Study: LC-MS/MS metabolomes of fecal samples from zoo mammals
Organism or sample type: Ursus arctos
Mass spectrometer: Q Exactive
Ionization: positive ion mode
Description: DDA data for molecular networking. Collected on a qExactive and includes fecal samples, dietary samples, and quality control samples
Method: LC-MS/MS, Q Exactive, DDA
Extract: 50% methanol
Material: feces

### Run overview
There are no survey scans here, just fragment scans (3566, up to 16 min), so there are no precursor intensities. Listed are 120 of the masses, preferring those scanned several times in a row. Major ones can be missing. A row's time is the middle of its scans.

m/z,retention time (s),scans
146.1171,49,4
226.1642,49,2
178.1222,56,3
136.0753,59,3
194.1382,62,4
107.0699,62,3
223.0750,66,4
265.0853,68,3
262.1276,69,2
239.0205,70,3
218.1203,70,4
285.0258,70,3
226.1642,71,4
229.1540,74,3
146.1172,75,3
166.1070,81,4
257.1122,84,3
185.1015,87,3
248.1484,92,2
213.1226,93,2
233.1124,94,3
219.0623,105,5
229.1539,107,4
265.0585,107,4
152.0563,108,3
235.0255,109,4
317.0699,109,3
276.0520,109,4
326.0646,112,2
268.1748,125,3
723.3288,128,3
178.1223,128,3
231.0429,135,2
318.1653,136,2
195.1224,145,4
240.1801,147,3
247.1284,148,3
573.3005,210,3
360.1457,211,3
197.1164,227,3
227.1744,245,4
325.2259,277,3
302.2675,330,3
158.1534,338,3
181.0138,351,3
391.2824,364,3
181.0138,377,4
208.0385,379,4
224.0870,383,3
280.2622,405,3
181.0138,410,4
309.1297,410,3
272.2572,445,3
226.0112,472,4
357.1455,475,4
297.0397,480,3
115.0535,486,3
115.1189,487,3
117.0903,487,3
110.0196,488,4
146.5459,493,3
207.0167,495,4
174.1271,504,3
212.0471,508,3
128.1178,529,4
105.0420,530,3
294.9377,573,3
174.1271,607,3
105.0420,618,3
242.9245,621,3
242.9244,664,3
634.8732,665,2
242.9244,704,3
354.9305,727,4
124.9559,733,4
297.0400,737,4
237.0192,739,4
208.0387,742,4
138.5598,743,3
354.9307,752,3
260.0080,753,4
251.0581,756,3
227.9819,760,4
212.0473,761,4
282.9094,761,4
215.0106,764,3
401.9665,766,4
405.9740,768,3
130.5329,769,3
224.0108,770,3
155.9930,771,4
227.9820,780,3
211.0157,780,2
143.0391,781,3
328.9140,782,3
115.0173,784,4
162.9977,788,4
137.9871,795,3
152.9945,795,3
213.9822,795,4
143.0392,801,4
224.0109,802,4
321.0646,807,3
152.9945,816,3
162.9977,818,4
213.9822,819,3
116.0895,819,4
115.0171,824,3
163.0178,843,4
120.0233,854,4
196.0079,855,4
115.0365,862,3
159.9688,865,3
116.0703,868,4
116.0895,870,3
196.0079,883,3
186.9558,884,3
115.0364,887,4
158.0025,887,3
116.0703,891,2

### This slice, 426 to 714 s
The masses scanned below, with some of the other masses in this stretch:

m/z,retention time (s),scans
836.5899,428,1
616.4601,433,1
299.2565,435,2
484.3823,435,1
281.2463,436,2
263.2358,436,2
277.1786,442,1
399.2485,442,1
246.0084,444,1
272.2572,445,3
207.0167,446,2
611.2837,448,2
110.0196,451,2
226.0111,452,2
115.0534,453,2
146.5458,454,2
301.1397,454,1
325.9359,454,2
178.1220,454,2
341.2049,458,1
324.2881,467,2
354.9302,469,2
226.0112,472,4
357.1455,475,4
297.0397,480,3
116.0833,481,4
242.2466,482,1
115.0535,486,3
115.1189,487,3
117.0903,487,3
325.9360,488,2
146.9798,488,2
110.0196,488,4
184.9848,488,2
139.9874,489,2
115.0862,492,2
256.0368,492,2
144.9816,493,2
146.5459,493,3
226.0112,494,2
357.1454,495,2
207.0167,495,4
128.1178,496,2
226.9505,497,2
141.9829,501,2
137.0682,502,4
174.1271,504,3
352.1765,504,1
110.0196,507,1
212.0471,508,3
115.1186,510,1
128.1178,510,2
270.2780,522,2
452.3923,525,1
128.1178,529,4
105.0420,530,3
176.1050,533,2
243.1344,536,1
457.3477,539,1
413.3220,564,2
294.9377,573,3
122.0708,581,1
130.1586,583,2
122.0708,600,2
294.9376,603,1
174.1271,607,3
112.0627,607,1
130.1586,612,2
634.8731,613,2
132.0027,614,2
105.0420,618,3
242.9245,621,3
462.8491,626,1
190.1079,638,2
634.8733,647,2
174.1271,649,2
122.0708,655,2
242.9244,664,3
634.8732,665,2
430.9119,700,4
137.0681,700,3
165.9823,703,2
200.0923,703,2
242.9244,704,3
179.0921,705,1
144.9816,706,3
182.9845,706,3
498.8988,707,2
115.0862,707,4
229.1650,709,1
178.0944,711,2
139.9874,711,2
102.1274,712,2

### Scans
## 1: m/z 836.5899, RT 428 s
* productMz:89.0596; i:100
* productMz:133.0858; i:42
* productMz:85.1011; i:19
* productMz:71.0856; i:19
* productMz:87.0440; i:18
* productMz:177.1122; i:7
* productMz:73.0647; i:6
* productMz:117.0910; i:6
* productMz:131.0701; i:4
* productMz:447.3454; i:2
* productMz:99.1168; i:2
[M+NH4]+ of C40H82O16; a weak lead is CCCCCCCCCCOCCOCCOCCOCCOCCOCCOCCOCCOCCOCCOCCOCCOCCOCCOCCO or something close to it. Likely class: Organooxygen compounds.
Fragment ions: 177.1122 C8H17O4+ | 133.0858 C6H13O3+ | 117.0910 C6H13O2+ | 89.0596 C4H9O2+ | 87.0440 C4H7O2+ | 85.1011 C6H13+ | 73.0647 C4H9O+ | 71.0856 C5H11+
Chance of each structure for C40H82O16 [M+NH4]+: CCCCCCCCCCOCCOCCOCCOCCOCCOCCOCCOCCOCCOCCOCCOCCOCCOCCOCCO (43%) | none of these (57%)

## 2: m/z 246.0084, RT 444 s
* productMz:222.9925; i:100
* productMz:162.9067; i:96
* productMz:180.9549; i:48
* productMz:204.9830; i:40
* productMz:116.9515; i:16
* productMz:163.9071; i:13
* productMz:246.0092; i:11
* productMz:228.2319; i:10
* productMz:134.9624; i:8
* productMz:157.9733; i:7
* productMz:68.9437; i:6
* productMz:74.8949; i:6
Reads as inorganic or metal-containing ion.

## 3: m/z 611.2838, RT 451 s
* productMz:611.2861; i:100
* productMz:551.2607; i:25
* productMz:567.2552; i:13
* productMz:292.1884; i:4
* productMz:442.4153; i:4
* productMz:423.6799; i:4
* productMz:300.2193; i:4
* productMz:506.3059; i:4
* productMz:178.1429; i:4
Ion formula C35H39N4O6+; adduct and structure open. A better scan would help confirm this.

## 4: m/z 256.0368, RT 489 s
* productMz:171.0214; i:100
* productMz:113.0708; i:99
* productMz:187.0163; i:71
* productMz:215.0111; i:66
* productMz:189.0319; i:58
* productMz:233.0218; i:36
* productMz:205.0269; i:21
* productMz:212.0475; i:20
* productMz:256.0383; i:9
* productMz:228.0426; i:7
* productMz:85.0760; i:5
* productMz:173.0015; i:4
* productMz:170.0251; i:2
Mass differences fit CO2 to 212.0475. Small ions: 113.0708 C5H9N2O+.

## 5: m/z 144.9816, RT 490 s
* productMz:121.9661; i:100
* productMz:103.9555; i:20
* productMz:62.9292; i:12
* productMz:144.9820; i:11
Reads as inorganic or metal-containing ion.

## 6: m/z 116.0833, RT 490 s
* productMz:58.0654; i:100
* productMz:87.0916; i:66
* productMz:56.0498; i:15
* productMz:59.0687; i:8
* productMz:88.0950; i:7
Small ions: 58.0654 C3H8N+, 56.0498 C3H6N+.

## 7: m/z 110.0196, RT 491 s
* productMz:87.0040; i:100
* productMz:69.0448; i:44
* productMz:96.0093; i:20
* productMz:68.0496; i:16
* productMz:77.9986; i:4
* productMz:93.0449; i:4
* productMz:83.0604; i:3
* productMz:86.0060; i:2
Reads as inorganic or metal-containing ion. A better scan would help confirm this.

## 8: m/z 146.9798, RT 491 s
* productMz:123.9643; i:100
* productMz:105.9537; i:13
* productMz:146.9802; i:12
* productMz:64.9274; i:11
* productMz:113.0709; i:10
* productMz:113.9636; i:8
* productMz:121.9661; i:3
Reads as inorganic or metal-containing ion.

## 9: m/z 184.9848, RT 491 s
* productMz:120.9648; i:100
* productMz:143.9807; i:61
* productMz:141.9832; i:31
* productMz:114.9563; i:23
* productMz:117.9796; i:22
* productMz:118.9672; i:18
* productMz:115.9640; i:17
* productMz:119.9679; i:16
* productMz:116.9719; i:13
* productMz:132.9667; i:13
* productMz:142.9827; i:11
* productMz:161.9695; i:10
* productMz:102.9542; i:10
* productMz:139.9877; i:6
Reads as inorganic or metal-containing ion.

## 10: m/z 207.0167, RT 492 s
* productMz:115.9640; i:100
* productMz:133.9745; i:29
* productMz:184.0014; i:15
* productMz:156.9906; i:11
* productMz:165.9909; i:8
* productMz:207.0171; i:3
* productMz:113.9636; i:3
Reads as inorganic or metal-containing ion.

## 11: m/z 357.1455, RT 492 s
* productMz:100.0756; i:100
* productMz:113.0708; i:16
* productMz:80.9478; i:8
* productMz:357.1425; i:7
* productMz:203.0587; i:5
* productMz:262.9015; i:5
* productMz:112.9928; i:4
Ion formula probably C19H21N2O5+.
Fragment ions: 357.1425 C19H21N2O5+ precursor | 113.0708 C5H9N2O+ | 100.0756 C5H10NO+

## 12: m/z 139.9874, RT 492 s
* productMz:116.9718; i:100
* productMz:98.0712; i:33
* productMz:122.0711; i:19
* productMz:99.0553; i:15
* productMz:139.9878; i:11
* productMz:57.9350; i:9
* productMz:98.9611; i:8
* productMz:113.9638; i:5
Reads as inorganic or metal-containing ion. A better scan would help confirm this.

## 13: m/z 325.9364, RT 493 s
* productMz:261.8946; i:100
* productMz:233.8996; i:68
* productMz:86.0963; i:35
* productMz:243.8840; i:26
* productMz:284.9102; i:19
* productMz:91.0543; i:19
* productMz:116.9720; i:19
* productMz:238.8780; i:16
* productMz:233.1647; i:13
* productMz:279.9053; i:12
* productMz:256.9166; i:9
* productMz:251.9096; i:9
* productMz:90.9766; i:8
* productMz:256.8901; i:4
Reads as inorganic or metal-containing ion.

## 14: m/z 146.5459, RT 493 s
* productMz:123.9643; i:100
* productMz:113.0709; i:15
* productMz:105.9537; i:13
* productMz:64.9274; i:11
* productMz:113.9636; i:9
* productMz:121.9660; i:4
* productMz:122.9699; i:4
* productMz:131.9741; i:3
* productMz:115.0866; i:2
Reads as inorganic or metal-containing ion.

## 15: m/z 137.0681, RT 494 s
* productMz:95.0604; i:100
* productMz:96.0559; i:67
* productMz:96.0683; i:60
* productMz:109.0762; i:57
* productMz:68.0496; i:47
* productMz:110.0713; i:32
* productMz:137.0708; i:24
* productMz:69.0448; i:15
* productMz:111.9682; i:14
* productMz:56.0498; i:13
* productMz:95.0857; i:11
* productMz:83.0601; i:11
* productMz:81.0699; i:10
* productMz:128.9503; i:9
Small ions: 96.0559 C4H6N3+, 95.0604 C5H7N2+, 83.0601 C4H7N2+, 69.0448 C3H5N2+, 68.0496 C4H6N+, 56.0498 C3H6N+.

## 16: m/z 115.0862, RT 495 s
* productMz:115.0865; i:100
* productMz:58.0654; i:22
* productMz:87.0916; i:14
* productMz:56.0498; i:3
[M+H]+ of C5H10N2O; best candidate, uncertain: 1,3-Dimethyl-2-imidazolidinone, CN1CCN(C)C1=O.
Fragment ions: 115.0865 C5H11N2O+ precursor | 87.0916 C4H11N2+ (loss of CO) | 58.0654 C3H8N+ (loss of C2H3NO) | 56.0498 C3H6N+ (loss of C2H5NO)
Chance of each structure for C5H10N2O [M+H]+: 1,3-Dimethyl-2-imidazolidinone, CN1CCN(C)C1=O (68%) | 1-methylpiperazin-2-one, CN1CCNCC1=O (7%) | none of these (25%)

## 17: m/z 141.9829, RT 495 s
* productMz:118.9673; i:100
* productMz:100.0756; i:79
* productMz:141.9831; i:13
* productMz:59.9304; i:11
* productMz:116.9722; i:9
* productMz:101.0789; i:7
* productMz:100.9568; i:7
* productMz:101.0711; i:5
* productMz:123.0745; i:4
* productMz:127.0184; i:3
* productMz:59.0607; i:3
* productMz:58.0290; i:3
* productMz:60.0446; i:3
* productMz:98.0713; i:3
Reads as inorganic or metal-containing ion.

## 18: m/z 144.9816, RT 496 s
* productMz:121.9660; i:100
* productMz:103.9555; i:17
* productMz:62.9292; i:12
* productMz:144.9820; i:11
Reads as inorganic or metal-containing ion.

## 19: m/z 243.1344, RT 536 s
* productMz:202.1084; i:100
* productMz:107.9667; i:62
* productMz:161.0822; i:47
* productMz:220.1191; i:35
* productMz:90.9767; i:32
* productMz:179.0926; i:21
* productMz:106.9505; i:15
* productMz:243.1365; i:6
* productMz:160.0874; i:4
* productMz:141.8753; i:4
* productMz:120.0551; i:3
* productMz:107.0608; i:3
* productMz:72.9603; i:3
Ion formula C12H15N6+; adduct and structure open. This ion alone may not settle the call.

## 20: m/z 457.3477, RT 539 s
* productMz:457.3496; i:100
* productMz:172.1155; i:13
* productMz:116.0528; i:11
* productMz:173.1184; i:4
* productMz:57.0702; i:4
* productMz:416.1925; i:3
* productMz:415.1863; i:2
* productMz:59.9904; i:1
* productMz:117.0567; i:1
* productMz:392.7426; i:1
Ion formula C24H50NaO6+; adduct and structure open. This ion alone may not settle the call.

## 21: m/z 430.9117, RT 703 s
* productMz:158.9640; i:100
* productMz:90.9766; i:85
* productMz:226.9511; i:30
Reads as salt cluster ion.

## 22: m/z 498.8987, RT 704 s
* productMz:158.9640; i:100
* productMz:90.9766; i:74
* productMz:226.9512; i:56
Reads as salt cluster ion.

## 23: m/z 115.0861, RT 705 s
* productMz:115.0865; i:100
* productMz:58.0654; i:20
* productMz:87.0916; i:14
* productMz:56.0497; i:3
Likely formula C5H10N2O ([M+H]+, ion C5H11N2O+).
Fragment ions: 115.0865 C5H11N2O+ precursor | 87.0916 C4H11N2+ (loss of CO) | 58.0654 C3H8N+ (loss of C2H3NO) | 56.0497 C3H6N+ (loss of C2H5NO)
Chance of each structure for C5H10N2O [M+H]+: 1,3-Dimethyl-2-imidazolidinone, CN1CCN(C)C1=O (34%) | 1-methylpiperazin-2-one, CN1CCNCC1=O (7%) | none of these (59%)

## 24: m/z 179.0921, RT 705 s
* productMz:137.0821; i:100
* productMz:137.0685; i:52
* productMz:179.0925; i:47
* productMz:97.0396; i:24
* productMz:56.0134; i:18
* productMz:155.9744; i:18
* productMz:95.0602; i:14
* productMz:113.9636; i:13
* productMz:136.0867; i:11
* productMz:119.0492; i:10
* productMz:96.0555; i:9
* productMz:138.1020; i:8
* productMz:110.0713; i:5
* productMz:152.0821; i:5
Ion formula probably C8H11N4O+.
Fragment ions: 179.0925 C8H11N4O+ precursor | 152.0821 C7H10N3O+ (loss of HCN) | 137.0821 C6H9N4+ (loss of C2H2O) | 136.0867 C7H10N3+ (loss of HNCO) | 110.0713 C5H8N3+ (loss of C3H3NO) | 97.0396 C4H5N2O+ (loss of C4H6N2) | 96.0555 C4H6N3+ (loss of C4H5NO) | 95.0602 C5H7N2+ (loss of C3H4N2O) | 56.0134 C2H2NO+

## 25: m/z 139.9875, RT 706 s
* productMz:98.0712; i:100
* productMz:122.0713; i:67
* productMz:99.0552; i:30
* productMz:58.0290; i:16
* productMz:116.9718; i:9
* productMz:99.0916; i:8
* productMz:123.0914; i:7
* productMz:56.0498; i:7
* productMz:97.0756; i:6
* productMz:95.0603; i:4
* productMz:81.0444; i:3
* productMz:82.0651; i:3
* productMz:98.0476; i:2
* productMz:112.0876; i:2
Unassigned.

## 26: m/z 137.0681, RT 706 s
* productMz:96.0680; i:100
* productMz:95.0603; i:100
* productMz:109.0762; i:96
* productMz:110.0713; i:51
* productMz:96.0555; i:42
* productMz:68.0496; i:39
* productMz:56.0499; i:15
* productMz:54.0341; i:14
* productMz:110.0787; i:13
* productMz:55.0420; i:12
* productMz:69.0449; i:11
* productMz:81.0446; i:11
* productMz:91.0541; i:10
Small ions: 96.0555 C4H6N3+, 95.0603 C5H7N2+, 81.0446 C4H5N2+, 69.0449 C3H5N2+, 68.0496 C4H6N+, 56.0499 C3H6N+, 54.0341 C3H4N+.

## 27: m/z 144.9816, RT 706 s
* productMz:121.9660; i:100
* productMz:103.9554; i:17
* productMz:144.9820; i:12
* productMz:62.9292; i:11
Reads as inorganic or metal-containing ion.

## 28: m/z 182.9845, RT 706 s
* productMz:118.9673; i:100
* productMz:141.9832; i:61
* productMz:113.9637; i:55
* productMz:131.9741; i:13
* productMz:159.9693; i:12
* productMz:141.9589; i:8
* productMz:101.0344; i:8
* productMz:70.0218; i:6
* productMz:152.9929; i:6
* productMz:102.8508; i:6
Reads as inorganic or metal-containing ion.

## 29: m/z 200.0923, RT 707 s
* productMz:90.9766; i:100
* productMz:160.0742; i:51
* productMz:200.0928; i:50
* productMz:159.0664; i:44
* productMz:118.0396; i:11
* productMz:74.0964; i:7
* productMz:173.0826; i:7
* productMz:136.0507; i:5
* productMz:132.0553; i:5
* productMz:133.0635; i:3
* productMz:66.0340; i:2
Ion formula C10H10N5+; adduct and structure open.
Fragment ions: 200.0928 C10H10N5+ precursor | 173.0826 C9H9N4+ (loss of HCN) | 160.0742 C8H8N4+• | 159.0664 C8H7N4+ (loss of C2H3N) | 132.0553 C7H6N3+ (loss of C3H4N2) | 118.0396 C6H4N3+ (loss of C4H6N2)

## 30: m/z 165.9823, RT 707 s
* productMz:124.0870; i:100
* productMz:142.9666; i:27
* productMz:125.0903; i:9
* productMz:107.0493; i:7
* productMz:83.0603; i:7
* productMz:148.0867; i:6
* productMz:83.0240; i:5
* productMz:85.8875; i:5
Reads as inorganic or metal-containing ion. A better scan would help confirm this.

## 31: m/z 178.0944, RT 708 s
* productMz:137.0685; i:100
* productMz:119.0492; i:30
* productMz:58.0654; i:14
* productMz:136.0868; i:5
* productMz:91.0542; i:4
Ion formula probably C7H13N3NaO+. A better scan would help confirm this.
Fragment ions: 137.0685 C5H10N2NaO+ (loss of C2H3N) | 136.0868 C7H10N3+ | 58.0654 C3H8N+

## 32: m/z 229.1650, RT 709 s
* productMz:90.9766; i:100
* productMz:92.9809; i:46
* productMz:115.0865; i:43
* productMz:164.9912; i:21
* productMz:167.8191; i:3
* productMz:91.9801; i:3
Ion formula probably C10H21N4O2+. Much of the strong signal is not assigned to this ion.

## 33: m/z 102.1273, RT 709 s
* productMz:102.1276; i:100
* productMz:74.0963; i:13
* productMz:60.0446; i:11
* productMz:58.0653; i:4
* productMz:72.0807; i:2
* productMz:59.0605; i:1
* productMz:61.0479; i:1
Likely Triethylamine, CCN(CC)CC (C6H15N, [M+H]+). Likely class: Organonitrogen compounds.
Fragment ions: 102.1276 C6H16N+ precursor | 74.0963 C4H12N+ (loss of C2H4) | 72.0807 C4H10N+ (loss of C2H6) | 58.0653 C3H8N+ (loss of C3H8)
Chance of each structure for C6H15N [M+H]+: Triethylamine, CCN(CC)CC (82%) | none of these (18%)

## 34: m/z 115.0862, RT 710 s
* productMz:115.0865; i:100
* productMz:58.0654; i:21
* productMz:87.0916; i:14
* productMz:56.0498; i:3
Likely formula C5H10N2O ([M+H]+, ion C5H11N2O+).
Fragment ions: 115.0865 C5H11N2O+ precursor | 87.0916 C4H11N2+ (loss of CO) | 58.0654 C3H8N+ (loss of C2H3NO) | 56.0498 C3H6N+ (loss of C2H5NO)
Chance of each structure for C5H10N2O [M+H]+: 1,3-Dimethyl-2-imidazolidinone, CN1CCN(C)C1=O (34%) | 1-methylpiperazin-2-one, CN1CCNCC1=O (7%) | none of these (59%)

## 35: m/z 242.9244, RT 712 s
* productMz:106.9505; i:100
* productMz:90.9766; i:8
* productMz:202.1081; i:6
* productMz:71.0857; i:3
Probably not a sample metabolite as such: salt cluster ion, C3HO4F3Na2K+.

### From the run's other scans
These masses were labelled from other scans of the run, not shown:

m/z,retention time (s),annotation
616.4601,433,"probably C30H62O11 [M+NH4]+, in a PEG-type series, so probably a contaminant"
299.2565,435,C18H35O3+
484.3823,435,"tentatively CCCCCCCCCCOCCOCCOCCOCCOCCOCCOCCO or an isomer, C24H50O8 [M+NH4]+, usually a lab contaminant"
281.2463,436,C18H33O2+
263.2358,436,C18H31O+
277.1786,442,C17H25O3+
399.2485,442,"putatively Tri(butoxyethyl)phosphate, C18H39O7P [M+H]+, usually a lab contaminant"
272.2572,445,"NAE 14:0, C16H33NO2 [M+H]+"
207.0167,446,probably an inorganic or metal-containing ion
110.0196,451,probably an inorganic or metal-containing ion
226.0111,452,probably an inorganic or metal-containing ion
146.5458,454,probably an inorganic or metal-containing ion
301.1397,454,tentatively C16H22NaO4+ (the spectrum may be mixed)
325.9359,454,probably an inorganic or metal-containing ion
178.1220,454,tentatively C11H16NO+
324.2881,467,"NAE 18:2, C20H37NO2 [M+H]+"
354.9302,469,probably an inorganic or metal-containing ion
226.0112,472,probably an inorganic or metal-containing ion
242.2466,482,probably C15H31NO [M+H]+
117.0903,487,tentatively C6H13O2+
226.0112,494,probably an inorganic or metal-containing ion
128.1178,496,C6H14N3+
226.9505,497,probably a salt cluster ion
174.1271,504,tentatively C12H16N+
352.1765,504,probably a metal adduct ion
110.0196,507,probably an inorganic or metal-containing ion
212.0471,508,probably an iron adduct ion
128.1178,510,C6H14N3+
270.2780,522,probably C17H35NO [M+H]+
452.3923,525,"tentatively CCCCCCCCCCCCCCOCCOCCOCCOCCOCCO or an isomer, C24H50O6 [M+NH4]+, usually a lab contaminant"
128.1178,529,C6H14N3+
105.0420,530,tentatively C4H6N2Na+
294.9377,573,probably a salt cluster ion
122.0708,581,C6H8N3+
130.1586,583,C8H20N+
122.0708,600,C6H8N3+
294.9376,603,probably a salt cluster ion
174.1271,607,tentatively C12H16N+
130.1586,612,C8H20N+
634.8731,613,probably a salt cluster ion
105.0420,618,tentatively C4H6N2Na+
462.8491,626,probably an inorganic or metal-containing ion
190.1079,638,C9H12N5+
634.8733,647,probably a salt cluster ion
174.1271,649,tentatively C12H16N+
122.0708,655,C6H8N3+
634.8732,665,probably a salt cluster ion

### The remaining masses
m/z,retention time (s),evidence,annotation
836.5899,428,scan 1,"tentatively CCCCCCCCCCOCCOCCOCCOCCOCCOCCOCCOCCOCCOCCOCCOCCOCCOCCOCCO or an isomer, C40H82O16 [M+NH4]+, usually a lab contaminant"
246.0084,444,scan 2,probably an inorganic or metal-containing ion
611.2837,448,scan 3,probably C35H39N4O6+
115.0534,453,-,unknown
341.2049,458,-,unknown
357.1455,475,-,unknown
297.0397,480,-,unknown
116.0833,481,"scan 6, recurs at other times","unknown (perhaps background, or a peak's tail)"
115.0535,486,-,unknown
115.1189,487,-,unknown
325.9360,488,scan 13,probably an inorganic or metal-containing ion
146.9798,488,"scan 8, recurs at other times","probably an inorganic or metal-containing ion (perhaps background, or a peak's tail)"
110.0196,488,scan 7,probably an inorganic or metal-containing ion
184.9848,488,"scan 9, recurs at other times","probably an inorganic or metal-containing ion (perhaps background, or a peak's tail)"
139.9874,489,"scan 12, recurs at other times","probably an inorganic or metal-containing ion (perhaps background, or a peak's tail)"
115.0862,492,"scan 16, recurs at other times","tentatively 1,3-Dimethyl-2-imidazolidinone, C5H10N2O [M+H]+ (perhaps background, or a peak's tail)"
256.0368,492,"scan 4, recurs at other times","unknown (perhaps background, or a peak's tail)"
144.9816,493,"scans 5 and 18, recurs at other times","probably an inorganic or metal-containing ion (perhaps background, or a peak's tail)"
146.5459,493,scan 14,probably an inorganic or metal-containing ion
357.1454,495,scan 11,tentatively C19H21N2O5+
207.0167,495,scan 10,probably an inorganic or metal-containing ion
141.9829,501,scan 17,probably an inorganic or metal-containing ion
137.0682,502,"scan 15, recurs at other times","unknown (perhaps background, or a peak's tail)"
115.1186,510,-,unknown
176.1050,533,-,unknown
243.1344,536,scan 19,probably C12H15N6+
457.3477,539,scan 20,probably C24H50NaO6+
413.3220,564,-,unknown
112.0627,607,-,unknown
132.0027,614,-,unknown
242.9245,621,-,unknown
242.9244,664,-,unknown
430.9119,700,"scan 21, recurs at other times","probably a salt cluster ion (perhaps background, or a peak's tail)"
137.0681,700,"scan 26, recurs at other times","unknown (perhaps background, or a peak's tail)"
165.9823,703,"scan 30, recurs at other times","probably an inorganic or metal-containing ion (perhaps background, or a peak's tail)"
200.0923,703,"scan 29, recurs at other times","C10H10N5+ (perhaps background, or a peak's tail)"
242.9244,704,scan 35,probably a salt cluster ion
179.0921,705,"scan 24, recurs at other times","tentatively C8H11N4O+ (perhaps background, or a peak's tail)"
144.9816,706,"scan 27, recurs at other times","probably an inorganic or metal-containing ion (perhaps background, or a peak's tail)"
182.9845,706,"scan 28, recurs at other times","probably an inorganic or metal-containing ion (perhaps background, or a peak's tail)"
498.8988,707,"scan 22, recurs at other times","probably a salt cluster ion (perhaps background, or a peak's tail)"
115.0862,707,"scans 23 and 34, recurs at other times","probably C5H10N2O [M+H]+ (perhaps background, or a peak's tail)"
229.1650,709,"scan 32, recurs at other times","tentatively C10H21N4O2+ (the spectrum may be mixed) (perhaps background, or a peak's tail)"
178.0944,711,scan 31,tentatively C7H13N3NaO+
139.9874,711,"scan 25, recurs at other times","unknown (perhaps background, or a peak's tail)"
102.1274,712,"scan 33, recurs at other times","likely Triethylamine, C6H15N [M+H]+, usually a lab contaminant (perhaps background, or a peak's tail)"